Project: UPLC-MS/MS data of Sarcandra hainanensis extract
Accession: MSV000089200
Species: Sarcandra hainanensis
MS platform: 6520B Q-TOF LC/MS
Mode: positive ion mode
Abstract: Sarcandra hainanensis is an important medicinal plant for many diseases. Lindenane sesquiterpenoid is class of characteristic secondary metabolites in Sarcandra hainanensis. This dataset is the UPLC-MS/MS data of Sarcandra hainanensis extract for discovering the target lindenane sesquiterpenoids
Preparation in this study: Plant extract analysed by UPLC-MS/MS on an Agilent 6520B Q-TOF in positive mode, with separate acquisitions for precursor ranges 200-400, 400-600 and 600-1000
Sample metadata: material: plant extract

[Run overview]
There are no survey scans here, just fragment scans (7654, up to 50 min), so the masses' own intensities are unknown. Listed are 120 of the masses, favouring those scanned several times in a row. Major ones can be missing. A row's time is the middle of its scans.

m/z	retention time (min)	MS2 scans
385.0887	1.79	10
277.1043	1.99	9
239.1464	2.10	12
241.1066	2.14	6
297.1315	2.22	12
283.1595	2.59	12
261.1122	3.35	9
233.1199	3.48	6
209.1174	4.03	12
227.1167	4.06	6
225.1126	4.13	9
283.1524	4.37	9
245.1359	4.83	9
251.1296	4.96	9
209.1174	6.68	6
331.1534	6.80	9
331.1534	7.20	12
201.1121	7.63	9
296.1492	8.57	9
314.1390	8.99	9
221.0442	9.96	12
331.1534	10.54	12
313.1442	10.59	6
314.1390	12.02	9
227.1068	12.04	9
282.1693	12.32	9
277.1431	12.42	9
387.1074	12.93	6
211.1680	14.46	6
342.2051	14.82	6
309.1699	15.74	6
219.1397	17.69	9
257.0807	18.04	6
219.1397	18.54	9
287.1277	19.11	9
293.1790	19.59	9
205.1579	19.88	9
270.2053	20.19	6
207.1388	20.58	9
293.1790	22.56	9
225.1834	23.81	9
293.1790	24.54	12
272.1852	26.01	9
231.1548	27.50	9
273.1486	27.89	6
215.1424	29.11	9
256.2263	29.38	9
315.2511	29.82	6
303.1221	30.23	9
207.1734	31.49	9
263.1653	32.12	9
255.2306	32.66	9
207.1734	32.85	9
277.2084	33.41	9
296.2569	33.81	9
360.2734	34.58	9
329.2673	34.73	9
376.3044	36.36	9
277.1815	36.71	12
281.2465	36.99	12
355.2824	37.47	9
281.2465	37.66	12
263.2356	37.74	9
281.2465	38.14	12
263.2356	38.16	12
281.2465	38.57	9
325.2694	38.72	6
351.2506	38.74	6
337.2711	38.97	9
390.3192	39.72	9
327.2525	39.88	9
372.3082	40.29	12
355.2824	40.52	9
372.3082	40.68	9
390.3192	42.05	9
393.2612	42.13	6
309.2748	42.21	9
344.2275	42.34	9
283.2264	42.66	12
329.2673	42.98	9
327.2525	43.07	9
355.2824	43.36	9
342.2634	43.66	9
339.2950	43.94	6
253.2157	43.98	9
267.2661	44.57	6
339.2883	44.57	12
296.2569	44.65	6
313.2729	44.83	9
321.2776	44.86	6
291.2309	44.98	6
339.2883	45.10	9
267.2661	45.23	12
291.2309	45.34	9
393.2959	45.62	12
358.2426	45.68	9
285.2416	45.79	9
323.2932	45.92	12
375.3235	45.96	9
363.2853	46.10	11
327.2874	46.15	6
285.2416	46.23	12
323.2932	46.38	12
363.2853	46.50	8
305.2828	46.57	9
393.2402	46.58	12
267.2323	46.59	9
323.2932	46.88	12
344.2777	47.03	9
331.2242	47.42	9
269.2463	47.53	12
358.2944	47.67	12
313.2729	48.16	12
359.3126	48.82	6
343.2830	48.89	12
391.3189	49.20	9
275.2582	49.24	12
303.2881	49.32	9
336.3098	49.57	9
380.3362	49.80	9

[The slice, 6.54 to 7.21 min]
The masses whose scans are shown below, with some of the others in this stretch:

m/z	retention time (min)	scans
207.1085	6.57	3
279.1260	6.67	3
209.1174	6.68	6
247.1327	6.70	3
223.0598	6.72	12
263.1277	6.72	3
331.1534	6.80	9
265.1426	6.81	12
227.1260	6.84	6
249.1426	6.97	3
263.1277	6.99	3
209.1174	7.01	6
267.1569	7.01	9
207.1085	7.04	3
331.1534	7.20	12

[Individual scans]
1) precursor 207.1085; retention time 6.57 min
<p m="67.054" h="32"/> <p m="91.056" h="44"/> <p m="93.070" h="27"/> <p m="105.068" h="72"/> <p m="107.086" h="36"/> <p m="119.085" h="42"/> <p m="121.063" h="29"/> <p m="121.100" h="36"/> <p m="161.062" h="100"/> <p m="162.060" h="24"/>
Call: Fragments with one fitting formula: 67.054 C5H7+. No confident formula. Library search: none.

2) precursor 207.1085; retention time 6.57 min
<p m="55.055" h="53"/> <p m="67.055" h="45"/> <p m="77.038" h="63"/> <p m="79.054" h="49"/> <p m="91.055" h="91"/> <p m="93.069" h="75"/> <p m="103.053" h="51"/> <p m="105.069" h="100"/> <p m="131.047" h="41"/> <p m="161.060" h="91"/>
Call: Fragments with one fitting formula: 79.054 C6H7+. No confident formula. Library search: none.

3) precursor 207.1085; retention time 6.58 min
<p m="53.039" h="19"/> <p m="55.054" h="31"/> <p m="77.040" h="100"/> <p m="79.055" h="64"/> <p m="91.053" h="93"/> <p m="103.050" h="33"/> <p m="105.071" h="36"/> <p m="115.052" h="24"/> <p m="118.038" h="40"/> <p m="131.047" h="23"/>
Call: Fragments with one fitting formula: 55.054 C4H7+. No confident formula. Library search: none.

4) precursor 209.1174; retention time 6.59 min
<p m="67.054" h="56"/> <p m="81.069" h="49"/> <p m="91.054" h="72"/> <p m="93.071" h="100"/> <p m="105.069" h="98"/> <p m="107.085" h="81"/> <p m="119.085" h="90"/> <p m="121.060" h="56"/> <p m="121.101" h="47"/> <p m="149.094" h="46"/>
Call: The ion is C12H17O3+. Confidence 0.99.
Peak formulas, by exact mass: 67.054 C5H7+ | 81.069 C6H9+ | 91.054 C7H7+ | 93.071 C7H9+ | 105.069 C8H9+ | 107.085 C8H11+ | 119.085 C9H11+ loss of C3H6O3 | 149.094 C10H13O+ loss of C2H4O2

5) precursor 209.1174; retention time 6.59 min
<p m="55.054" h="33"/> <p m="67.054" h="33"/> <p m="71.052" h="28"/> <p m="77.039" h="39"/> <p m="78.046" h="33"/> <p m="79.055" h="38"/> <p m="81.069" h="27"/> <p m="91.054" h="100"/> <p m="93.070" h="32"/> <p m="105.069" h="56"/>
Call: Fragments with one fitting formula: 93.070 C7H9+, 91.054 C7H7+, 79.055 C6H7+, 77.039 C6H5+, 55.054 C4H7+. Often a marker: 91.054 (benzyl or tropylium); isomers are possible. Tentative formulas, best first: C12H17O3+, score 0.35. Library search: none.

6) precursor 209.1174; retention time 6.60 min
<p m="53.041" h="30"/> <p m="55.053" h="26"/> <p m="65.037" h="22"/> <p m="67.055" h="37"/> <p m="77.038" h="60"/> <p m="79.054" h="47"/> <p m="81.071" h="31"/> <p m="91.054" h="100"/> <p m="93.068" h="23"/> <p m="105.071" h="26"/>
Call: The ion is C12H17O3+. Confidence 0.98.
Peak formulas, by exact mass: 55.053 C4H7+ | 65.037 C5H5+ | 67.055 C5H7+ | 77.038 C6H5+ | 79.054 C6H7+ | 81.071 C6H9+ | 91.054 C7H7+ | 93.068 C7H9+ | 105.071 C8H9+

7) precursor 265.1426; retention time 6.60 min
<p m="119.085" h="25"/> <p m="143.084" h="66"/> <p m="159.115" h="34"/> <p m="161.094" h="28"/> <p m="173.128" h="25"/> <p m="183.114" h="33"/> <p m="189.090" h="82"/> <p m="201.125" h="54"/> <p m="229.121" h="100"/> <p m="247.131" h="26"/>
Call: The ion is C15H21O4+. Confidence 1.00.
Peak formulas, by exact mass: 119.085 C9H11+ | 143.084 C11H11+ | 159.115 C12H15+ | 161.094 C11H13O+ | 183.114 C14H15+ | 189.090 C12H13O2+ loss of C3H8O2 | 201.125 C14H17O+ loss of CH2O2 + H2O | 229.121 C15H17O2+ loss of 2 H2O | 247.131 C15H19O3+ loss of H2O

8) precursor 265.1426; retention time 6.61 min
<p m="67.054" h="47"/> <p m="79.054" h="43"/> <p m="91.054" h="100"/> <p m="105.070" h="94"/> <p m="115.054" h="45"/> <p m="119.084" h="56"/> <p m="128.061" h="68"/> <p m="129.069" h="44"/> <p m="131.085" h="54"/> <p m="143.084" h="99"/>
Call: C15H21O4+; most likely C15H20O4 as [M+H]+. No structure assigned. Confidence 0.97.
Ranked candidates for C15H20O4 [M+H]+: C=C1C(=O)OCC1CC=C(C)CC1CC(C)C(=O)O1: 28% | something else: 72%
Peak formulas, by exact mass: 67.054 C5H7+ | 79.054 C6H7+ | 91.054 C7H7+ | 105.070 C8H9+ | 115.054 C9H7+ | 119.084 C9H11+ | 143.084 C11H11+

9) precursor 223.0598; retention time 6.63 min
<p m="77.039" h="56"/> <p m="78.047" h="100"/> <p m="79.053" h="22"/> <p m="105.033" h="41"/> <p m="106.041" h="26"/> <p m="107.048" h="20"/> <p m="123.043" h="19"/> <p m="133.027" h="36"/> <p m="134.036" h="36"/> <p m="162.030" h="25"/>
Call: [M+H]+ of C11H10O5; probably Isofraxidin, COc1cc2ccc(=O)oc2c(OC)c1O or a near isomer. Confidence 0.84.
Ranked candidates for C11H10O5 [M+H]+: Isofraxidin, COc1cc2ccc(=O)oc2c(OC)c1O: 9% | Fraxidin, COc1cc2ccc(=O)oc2c(O)c1OC: 9% | something else: 82%
Peak formulas, by exact mass: 77.039 C6H5+ | 105.033 C7H5O+ | 107.048 C7H7O+ | 123.043 C7H7O2+ | 133.027 C8H5O2+ loss of C3H6O3

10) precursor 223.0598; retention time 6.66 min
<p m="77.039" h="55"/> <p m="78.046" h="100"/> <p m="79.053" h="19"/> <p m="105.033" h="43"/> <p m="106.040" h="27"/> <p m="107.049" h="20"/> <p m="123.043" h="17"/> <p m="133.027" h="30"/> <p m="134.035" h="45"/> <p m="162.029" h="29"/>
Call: Isofraxidin, C11H10O5, [M+H]+, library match (level 2). SMILES COc1cc2ccc(=O)oc2c(OC)c1O Alternative with the same formula: Fraxidin (COc1cc2ccc(=O)oc2c(O)c1OC).
Peak formulas, by exact mass: 77.039 C6H5+ | 79.053 C6H7+ | 105.033 C7H5O+ | 107.049 C7H7O+ | 123.043 C7H7O2+ | 133.027 C8H5O2+ loss of C3H6O3

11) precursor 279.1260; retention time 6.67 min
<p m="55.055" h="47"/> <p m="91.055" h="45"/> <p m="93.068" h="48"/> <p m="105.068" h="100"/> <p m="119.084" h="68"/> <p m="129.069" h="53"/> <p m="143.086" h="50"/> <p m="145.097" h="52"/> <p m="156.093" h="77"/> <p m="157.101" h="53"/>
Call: Fragments with one fitting formula: 157.101 C12H13+, 143.086 C11H11+, 91.055 C7H7+, 55.055 C4H7+. Often a marker: 91.055 (benzyl or tropylium); isomers are possible. No confident formula. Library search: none.

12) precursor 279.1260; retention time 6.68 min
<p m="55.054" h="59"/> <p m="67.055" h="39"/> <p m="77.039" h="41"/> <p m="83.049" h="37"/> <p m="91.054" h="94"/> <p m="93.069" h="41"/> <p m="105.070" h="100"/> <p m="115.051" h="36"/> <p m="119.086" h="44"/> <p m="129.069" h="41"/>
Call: Fragments with one fitting formula: 105.070 C8H9+, 77.039 C6H5+, 67.055 C5H7+, 55.054 C4H7+. No confident formula. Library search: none.

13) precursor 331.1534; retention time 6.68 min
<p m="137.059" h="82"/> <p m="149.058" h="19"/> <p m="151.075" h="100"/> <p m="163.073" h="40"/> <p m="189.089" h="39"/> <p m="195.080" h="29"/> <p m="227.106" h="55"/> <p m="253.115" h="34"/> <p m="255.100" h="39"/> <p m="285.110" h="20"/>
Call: C19H23O5+; most likely C19H22O5 as [M+H]+. No structure assigned. Confidence 0.93.
Peak formulas, by exact mass: 137.059 C8H9O2+ | 149.058 C9H9O2+ | 151.075 C9H11O2+ | 163.073 C10H11O2+ | 189.089 C12H13O2+ | 195.080 C14H11O+ | 227.106 C15H15O2+ | 255.100 C16H15O3+ loss of C3H8O2 | 285.110 C17H17O4+ loss of C2H6O

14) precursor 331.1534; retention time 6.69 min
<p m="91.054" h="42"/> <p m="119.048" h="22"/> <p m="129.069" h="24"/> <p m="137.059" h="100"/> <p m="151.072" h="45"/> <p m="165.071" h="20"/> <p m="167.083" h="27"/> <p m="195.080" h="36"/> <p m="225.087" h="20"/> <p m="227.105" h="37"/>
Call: C19H23O5+; most likely C19H22O5 as [M+H]+. No structure assigned. Confidence 0.85.
Peak formulas, by exact mass: 91.054 C7H7+ | 119.048 C8H7O+ | 137.059 C8H9O2+ | 195.080 C14H11O+ | 227.105 C15H15O2+

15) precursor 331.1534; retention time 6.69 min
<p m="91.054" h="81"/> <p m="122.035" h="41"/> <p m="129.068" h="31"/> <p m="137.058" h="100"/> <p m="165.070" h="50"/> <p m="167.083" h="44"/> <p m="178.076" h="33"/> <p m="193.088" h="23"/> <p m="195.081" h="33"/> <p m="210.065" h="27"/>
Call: C19H23O5+; most likely C19H22O5 as [M+H]+. No structure assigned. Confidence 0.79.
Peak formulas, by exact mass: 91.054 C7H7+ | 137.058 C8H9O2+ | 165.070 C13H9+ | 167.083 C13H11+ | 195.081 C14H11O+

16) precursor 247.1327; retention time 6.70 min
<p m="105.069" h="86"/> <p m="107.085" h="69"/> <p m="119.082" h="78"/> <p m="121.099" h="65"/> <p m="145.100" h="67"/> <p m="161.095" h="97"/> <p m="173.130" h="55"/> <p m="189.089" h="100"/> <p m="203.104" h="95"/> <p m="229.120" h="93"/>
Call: The ion is C15H19O3+. Confidence 0.99.
Peak formulas, by exact mass: 105.069 C8H9+ | 107.085 C8H11+ | 161.095 C11H13O+ loss of C4H6O2 | 173.130 C13H17+ loss of C2H2O3 | 189.089 C12H13O2+ loss of C3H6O | 203.104 C13H15O2+ loss of C2H4O | 229.120 C15H17O2+ loss of H2O

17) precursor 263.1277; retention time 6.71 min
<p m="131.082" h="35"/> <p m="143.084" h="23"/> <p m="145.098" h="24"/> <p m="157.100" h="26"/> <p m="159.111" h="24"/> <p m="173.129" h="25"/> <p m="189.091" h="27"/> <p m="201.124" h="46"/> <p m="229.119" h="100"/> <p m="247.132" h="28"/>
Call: The ion is C15H19O4+. Much of the strong signal is not assigned to this ion.

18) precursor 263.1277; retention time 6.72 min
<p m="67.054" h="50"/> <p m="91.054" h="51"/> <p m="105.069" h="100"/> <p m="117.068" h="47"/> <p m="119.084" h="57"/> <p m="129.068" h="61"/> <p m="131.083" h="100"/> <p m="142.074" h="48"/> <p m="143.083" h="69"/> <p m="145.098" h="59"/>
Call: C15H19O4+; most likely C15H18O4 as [M+H]+. No structure assigned. Much of the strong signal is not assigned to this ion.

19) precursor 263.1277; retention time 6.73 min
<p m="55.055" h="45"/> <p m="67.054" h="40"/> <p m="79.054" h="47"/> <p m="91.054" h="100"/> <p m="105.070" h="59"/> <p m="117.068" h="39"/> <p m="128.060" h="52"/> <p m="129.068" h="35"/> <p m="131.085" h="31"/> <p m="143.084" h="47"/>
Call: C15H19O4+; most likely C15H18O4 as [M+H]+. No structure assigned. Confidence 0.95.
Peak formulas, by exact mass: 55.055 C4H7+ | 67.054 C5H7+ | 79.054 C6H7+ | 91.054 C7H7+ | 105.070 C8H9+ | 117.068 C9H9+ | 143.084 C11H11+

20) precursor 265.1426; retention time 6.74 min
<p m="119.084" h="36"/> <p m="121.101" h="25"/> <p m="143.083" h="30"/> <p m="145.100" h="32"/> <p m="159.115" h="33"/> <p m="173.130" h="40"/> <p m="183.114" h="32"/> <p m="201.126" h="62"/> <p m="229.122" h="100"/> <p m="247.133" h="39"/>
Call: The ion is C15H21O4+. Confidence 1.00.
Peak formulas, by exact mass: 119.084 C9H11+ | 159.115 C12H15+ | 201.126 C14H17O+ loss of CH2O2 + H2O | 229.122 C15H17O2+ loss of 2 H2O | 247.133 C15H19O3+ loss of H2O

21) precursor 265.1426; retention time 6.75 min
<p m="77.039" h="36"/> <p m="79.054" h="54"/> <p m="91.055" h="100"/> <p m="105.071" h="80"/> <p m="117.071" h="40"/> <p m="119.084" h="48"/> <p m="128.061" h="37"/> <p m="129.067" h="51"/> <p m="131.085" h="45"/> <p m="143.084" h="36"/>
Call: C15H21O4+; most likely C15H20O4 as [M+H]+. No structure assigned. Confidence 0.97.
Ranked candidates for C15H20O4 [M+H]+: C=C1C(=O)OCC1CC=C(C)CC1CC(C)C(=O)O1: 28% | something else: 72%
Peak formulas, by exact mass: 77.039 C6H5+ | 79.054 C6H7+ | 91.055 C7H7+ | 105.071 C8H9+ | 117.071 C9H9+ | 119.084 C9H11+ | 143.084 C11H11+

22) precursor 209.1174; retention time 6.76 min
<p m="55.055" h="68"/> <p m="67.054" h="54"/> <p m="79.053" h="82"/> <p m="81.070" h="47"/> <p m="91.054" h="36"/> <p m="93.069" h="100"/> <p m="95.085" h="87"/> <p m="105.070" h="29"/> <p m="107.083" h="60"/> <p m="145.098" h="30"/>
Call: The ion is C12H17O3+. A better scan would help confirm this. Confidence 0.96.
Peak formulas, by exact mass: 55.055 C4H7+ | 67.054 C5H7+ | 79.053 C6H7+ | 81.070 C6H9+ | 91.054 C7H7+ | 93.069 C7H9+ | 95.085 C7H11+ | 105.070 C8H9+

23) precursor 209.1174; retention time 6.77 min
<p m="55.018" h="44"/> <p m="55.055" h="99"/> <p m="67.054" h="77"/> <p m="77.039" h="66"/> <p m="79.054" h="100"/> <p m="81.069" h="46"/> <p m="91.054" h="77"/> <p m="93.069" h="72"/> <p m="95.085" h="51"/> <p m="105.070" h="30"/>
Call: The ion is C12H17O3+. Confidence 0.98.
Peak formulas, by exact mass: 55.018 C3H3O+ | 55.055 C4H7+ | 67.054 C5H7+ | 77.039 C6H5+ | 79.054 C6H7+ | 81.069 C6H9+ | 91.054 C7H7+ | 93.069 C7H9+ | 95.085 C7H11+ | 105.070 C8H9+

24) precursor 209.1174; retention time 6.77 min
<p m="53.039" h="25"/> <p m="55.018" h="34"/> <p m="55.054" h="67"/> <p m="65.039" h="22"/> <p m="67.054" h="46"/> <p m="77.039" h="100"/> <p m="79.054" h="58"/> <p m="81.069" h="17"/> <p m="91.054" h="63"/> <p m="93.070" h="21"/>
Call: The ion is C12H17O3+. Confidence 0.98.
Peak formulas, by exact mass: 53.039 C4H5+ | 55.018 C3H3O+ | 55.054 C4H7+ | 65.039 C5H5+ | 67.054 C5H7+ | 77.039 C6H5+ | 79.054 C6H7+ | 81.069 C6H9+ | 91.054 C7H7+ | 93.070 C7H9+

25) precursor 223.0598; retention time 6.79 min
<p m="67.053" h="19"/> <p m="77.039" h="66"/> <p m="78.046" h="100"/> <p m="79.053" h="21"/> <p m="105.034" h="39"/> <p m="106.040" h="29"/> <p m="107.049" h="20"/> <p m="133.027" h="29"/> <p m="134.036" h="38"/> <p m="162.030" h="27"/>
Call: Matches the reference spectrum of Isofraxidin. Formula C11H10O5, ion [M+H]+, structure COc1cc2ccc(=O)oc2c(OC)c1O. Alternative with the same formula: Fraxidin (COc1cc2ccc(=O)oc2c(O)c1OC).
Peak formulas, by exact mass: 77.039 C6H5+ | 79.053 C6H7+ | 105.034 C7H5O+ | 107.049 C7H7O+ | 133.027 C8H5O2+ loss of C3H6O3

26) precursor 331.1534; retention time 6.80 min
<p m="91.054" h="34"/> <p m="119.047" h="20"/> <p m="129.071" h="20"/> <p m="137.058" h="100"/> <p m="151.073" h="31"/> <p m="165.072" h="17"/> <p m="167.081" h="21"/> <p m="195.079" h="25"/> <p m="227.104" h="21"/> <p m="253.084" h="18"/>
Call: C19H23O5+; most likely C19H22O5 as [M+H]+. No structure assigned. Confidence 0.81.
Ranked candidates for C19H24O6 [M+H-H2O]+: CC(=O)OC1CCC(C)C2(C)C(OC(C)=O)c3c(C)coc3C(=O)C12: 15% | something else: 85%
Peak formulas, by exact mass: 91.054 C7H7+ | 119.047 C8H7O+ | 137.058 C8H9O2+ | 195.079 C14H11O+ | 227.104 C15H15O2+ | 253.084 C16H13O3+

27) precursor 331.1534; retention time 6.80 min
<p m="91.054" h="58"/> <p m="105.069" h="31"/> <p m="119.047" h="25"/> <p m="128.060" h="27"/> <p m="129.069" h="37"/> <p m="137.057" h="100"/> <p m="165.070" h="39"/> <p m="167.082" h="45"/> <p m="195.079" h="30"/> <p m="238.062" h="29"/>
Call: C19H23O5+; most likely C19H22O5 as [M+H]+. No structure assigned.

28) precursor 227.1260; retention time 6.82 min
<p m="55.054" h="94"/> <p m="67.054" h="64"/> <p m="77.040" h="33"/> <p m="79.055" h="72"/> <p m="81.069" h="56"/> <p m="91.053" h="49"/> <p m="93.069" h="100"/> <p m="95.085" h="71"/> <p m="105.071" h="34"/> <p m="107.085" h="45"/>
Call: C12H19O4+; most likely C12H18O4 as [M+H]+. No structure assigned. Confidence 0.90.
Peak formulas, by exact mass: 55.054 C4H7+ | 67.054 C5H7+ | 79.055 C6H7+ | 81.069 C6H9+ | 91.053 C7H7+ | 93.069 C7H9+ | 95.085 C7H11+ | 105.071 C8H9+ | 107.085 C8H11+

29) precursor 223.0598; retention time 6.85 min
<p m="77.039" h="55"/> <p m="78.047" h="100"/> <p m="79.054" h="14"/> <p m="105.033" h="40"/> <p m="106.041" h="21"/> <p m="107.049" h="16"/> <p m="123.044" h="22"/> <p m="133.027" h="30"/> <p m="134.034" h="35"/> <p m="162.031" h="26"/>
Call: [M+H]+ of C11H10O5; probably Isofraxidin, COc1cc2ccc(=O)oc2c(OC)c1O or a near isomer. Confidence 0.84.
Ranked candidates for C11H10O5 [M+H]+: Isofraxidin, COc1cc2ccc(=O)oc2c(OC)c1O: 9% | Fraxidin, COc1cc2ccc(=O)oc2c(O)c1OC: 9% | something else: 82%
Peak formulas, by exact mass: 77.039 C6H5+ | 79.054 C6H7+ | 105.033 C7H5O+ | 107.049 C7H7O+ | 123.044 C7H7O2+ | 133.027 C8H5O2+ loss of C3H6O3

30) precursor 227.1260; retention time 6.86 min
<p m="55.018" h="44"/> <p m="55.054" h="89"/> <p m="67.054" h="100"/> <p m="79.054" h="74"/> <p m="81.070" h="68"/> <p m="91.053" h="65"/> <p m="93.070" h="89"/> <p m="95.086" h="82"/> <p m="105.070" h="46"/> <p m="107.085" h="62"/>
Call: C12H19O4+; most likely C12H18O4 as [M+H]+. No structure assigned. Confidence 0.73.
Peak formulas, by exact mass: 55.018 C3H3O+ | 55.054 C4H7+ | 67.054 C5H7+ | 79.054 C6H7+ | 81.070 C6H9+ | 91.053 C7H7+ | 93.070 C7H9+ | 95.086 C7H11+ | 105.070 C8H9+ | 107.085 C8H11+

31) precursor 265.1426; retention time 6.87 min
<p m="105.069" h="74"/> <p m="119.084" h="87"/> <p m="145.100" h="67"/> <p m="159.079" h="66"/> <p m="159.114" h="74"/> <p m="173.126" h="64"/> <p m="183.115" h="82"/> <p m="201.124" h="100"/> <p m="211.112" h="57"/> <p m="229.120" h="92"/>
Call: C15H21O4+; most likely C15H20O4 as [M+H]+. No structure assigned. Confidence 0.78.
Ranked candidates for C15H20O4 [M+H]+: C=C1C(=O)OCC1CC=C(C)CC1CC(C)C(=O)O1: 10% | Amaralin, C=C1C(=O)OC2CC(C)C3C4OC4C(O)C3(C)CC12: 7% | something else: 83%
Peak formulas, by exact mass: 105.069 C8H9+ | 119.084 C9H11+ | 159.079 C11H11O+ | 183.115 C14H15+ | 211.112 C15H15O+ loss of 3 H2O | 229.120 C15H17O2+ loss of 2 H2O

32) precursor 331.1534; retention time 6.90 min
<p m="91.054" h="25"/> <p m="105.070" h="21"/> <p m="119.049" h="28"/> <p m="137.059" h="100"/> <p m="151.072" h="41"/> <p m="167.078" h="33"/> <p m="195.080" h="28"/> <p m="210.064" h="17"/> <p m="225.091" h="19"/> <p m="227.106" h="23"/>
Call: C19H23O5+; most likely C19H22O5 as [M+H]+. No structure assigned. Confidence 0.79.
Peak formulas, by exact mass: 91.054 C7H7+ | 105.070 C8H9+ | 119.049 C8H7O+ | 137.059 C8H9O2+ | 195.080 C14H11O+ | 225.091 C15H13O2+ | 227.106 C15H15O2+

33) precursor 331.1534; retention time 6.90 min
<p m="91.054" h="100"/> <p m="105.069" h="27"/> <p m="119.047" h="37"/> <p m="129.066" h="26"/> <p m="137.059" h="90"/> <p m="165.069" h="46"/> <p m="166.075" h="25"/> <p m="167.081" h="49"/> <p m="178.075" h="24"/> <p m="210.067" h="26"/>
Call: C19H23O5+; most likely C19H22O5 as [M+H]+. No structure assigned.

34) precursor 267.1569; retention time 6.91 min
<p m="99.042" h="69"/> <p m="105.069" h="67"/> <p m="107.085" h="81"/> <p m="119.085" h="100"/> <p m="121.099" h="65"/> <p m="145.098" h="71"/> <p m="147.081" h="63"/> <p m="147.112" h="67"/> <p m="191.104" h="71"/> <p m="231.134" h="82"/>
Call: The ion is C15H23O4+. Much of the strong signal is not assigned to this ion.

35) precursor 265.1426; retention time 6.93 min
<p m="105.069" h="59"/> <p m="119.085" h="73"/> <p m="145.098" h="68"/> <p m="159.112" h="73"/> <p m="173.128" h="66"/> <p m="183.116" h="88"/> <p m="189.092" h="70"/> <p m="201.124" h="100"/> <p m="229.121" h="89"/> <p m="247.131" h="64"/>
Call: C15H21O4+; most likely C15H20O4 as [M+H]+. No structure assigned. Confidence 0.93.
Peak formulas, by exact mass: 105.069 C8H9+ | 119.085 C9H11+ | 183.116 C14H15+ | 189.092 C12H13O2+ loss of C3H8O2 | 229.121 C15H17O2+ loss of 2 H2O | 247.131 C15H19O3+ loss of H2O

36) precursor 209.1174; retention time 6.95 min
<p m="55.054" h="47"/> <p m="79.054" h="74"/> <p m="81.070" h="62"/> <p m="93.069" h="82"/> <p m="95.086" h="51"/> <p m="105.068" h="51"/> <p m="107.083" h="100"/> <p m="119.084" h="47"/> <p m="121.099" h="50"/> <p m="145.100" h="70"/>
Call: The ion is C12H17O3+. A better scan would help confirm this. Confidence 0.91.
Peak formulas, by exact mass: 55.054 C4H7+ | 79.054 C6H7+ | 81.070 C6H9+ | 93.069 C7H9+ | 95.086 C7H11+ | 105.068 C8H9+ | 119.084 C9H11+ loss of C3H6O3

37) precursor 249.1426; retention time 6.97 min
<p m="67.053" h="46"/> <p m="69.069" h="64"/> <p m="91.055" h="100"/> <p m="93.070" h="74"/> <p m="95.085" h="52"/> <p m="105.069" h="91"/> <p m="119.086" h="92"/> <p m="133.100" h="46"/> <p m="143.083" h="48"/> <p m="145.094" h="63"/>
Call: Fragments with one fitting formula: 119.086 C9H11+, 95.085 C7H11+, 93.070 C7H9+, 91.055 C7H7+, 69.069 C5H9+. Often a marker: 91.055 (benzyl or tropylium); isomers are possible. Tentative formulas, best first: C10H21N2O5+, score 0.11. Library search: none.

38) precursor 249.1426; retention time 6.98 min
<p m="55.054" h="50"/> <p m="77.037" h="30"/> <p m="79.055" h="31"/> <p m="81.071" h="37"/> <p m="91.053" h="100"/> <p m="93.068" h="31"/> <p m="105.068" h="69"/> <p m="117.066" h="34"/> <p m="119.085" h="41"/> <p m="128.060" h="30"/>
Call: Fragments with one fitting formula: 119.085 C9H11+, 81.071 C6H9+, 79.055 C6H7+, 55.054 C4H7+. Tentative formulas, best first: C10H21N2O5+, score 0.38. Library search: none.

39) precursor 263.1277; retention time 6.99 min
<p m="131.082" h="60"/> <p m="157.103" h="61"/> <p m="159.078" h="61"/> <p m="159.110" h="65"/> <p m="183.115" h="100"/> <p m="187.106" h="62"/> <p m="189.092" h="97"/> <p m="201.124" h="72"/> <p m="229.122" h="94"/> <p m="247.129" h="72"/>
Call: C15H19O4+; most likely C15H18O4 as [M+H]+. No structure assigned.

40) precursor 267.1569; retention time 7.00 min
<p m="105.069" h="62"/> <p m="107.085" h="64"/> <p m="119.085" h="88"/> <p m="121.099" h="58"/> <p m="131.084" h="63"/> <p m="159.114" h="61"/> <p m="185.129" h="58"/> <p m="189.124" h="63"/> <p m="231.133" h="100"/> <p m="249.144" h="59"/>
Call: C15H23O4+; most likely C15H22O4 as [M+H]+. No structure assigned.

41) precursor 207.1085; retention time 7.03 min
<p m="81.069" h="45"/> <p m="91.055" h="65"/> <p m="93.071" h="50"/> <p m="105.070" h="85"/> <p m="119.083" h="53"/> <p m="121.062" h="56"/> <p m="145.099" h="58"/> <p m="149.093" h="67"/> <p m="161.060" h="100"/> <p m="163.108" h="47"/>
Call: No confident formula. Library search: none.

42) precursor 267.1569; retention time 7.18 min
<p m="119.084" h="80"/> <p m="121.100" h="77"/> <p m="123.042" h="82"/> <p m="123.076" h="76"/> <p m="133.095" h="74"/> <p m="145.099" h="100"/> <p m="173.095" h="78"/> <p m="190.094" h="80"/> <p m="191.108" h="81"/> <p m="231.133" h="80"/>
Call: The ion is C15H23O4+.

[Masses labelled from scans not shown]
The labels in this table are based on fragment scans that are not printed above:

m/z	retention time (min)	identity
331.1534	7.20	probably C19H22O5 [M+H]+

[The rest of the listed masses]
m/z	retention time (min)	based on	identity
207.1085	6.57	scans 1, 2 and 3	no label
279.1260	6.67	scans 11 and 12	no label
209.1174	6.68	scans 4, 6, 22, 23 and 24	C12H17O3+
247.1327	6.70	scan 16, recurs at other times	C15H19O3+ (perhaps background, or a peak's tail)
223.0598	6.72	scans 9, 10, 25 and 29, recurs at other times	likely Isofraxidin or an isomer, C11H10O5 [M+H]+ (perhaps background, or a peak's tail)
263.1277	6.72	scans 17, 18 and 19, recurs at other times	probably C15H18O4 [M+H]+ (the spectrum may be mixed) (perhaps background, or a peak's tail)
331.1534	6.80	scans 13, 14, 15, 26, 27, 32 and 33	probably C19H22O5 [M+H]+
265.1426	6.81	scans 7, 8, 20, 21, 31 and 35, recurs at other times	probably C15H20O4 [M+H]+ (perhaps background, or a peak's tail)
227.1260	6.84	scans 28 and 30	probably C12H18O4 [M+H]+
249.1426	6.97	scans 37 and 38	no label
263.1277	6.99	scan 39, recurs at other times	probably C15H18O4 [M+H]+ (perhaps background, or a peak's tail)
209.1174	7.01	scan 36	probably C12H17O3+
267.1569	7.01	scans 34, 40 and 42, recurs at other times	probably C15H22O4 [M+H]+ (perhaps background, or a peak's tail)
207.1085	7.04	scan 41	no label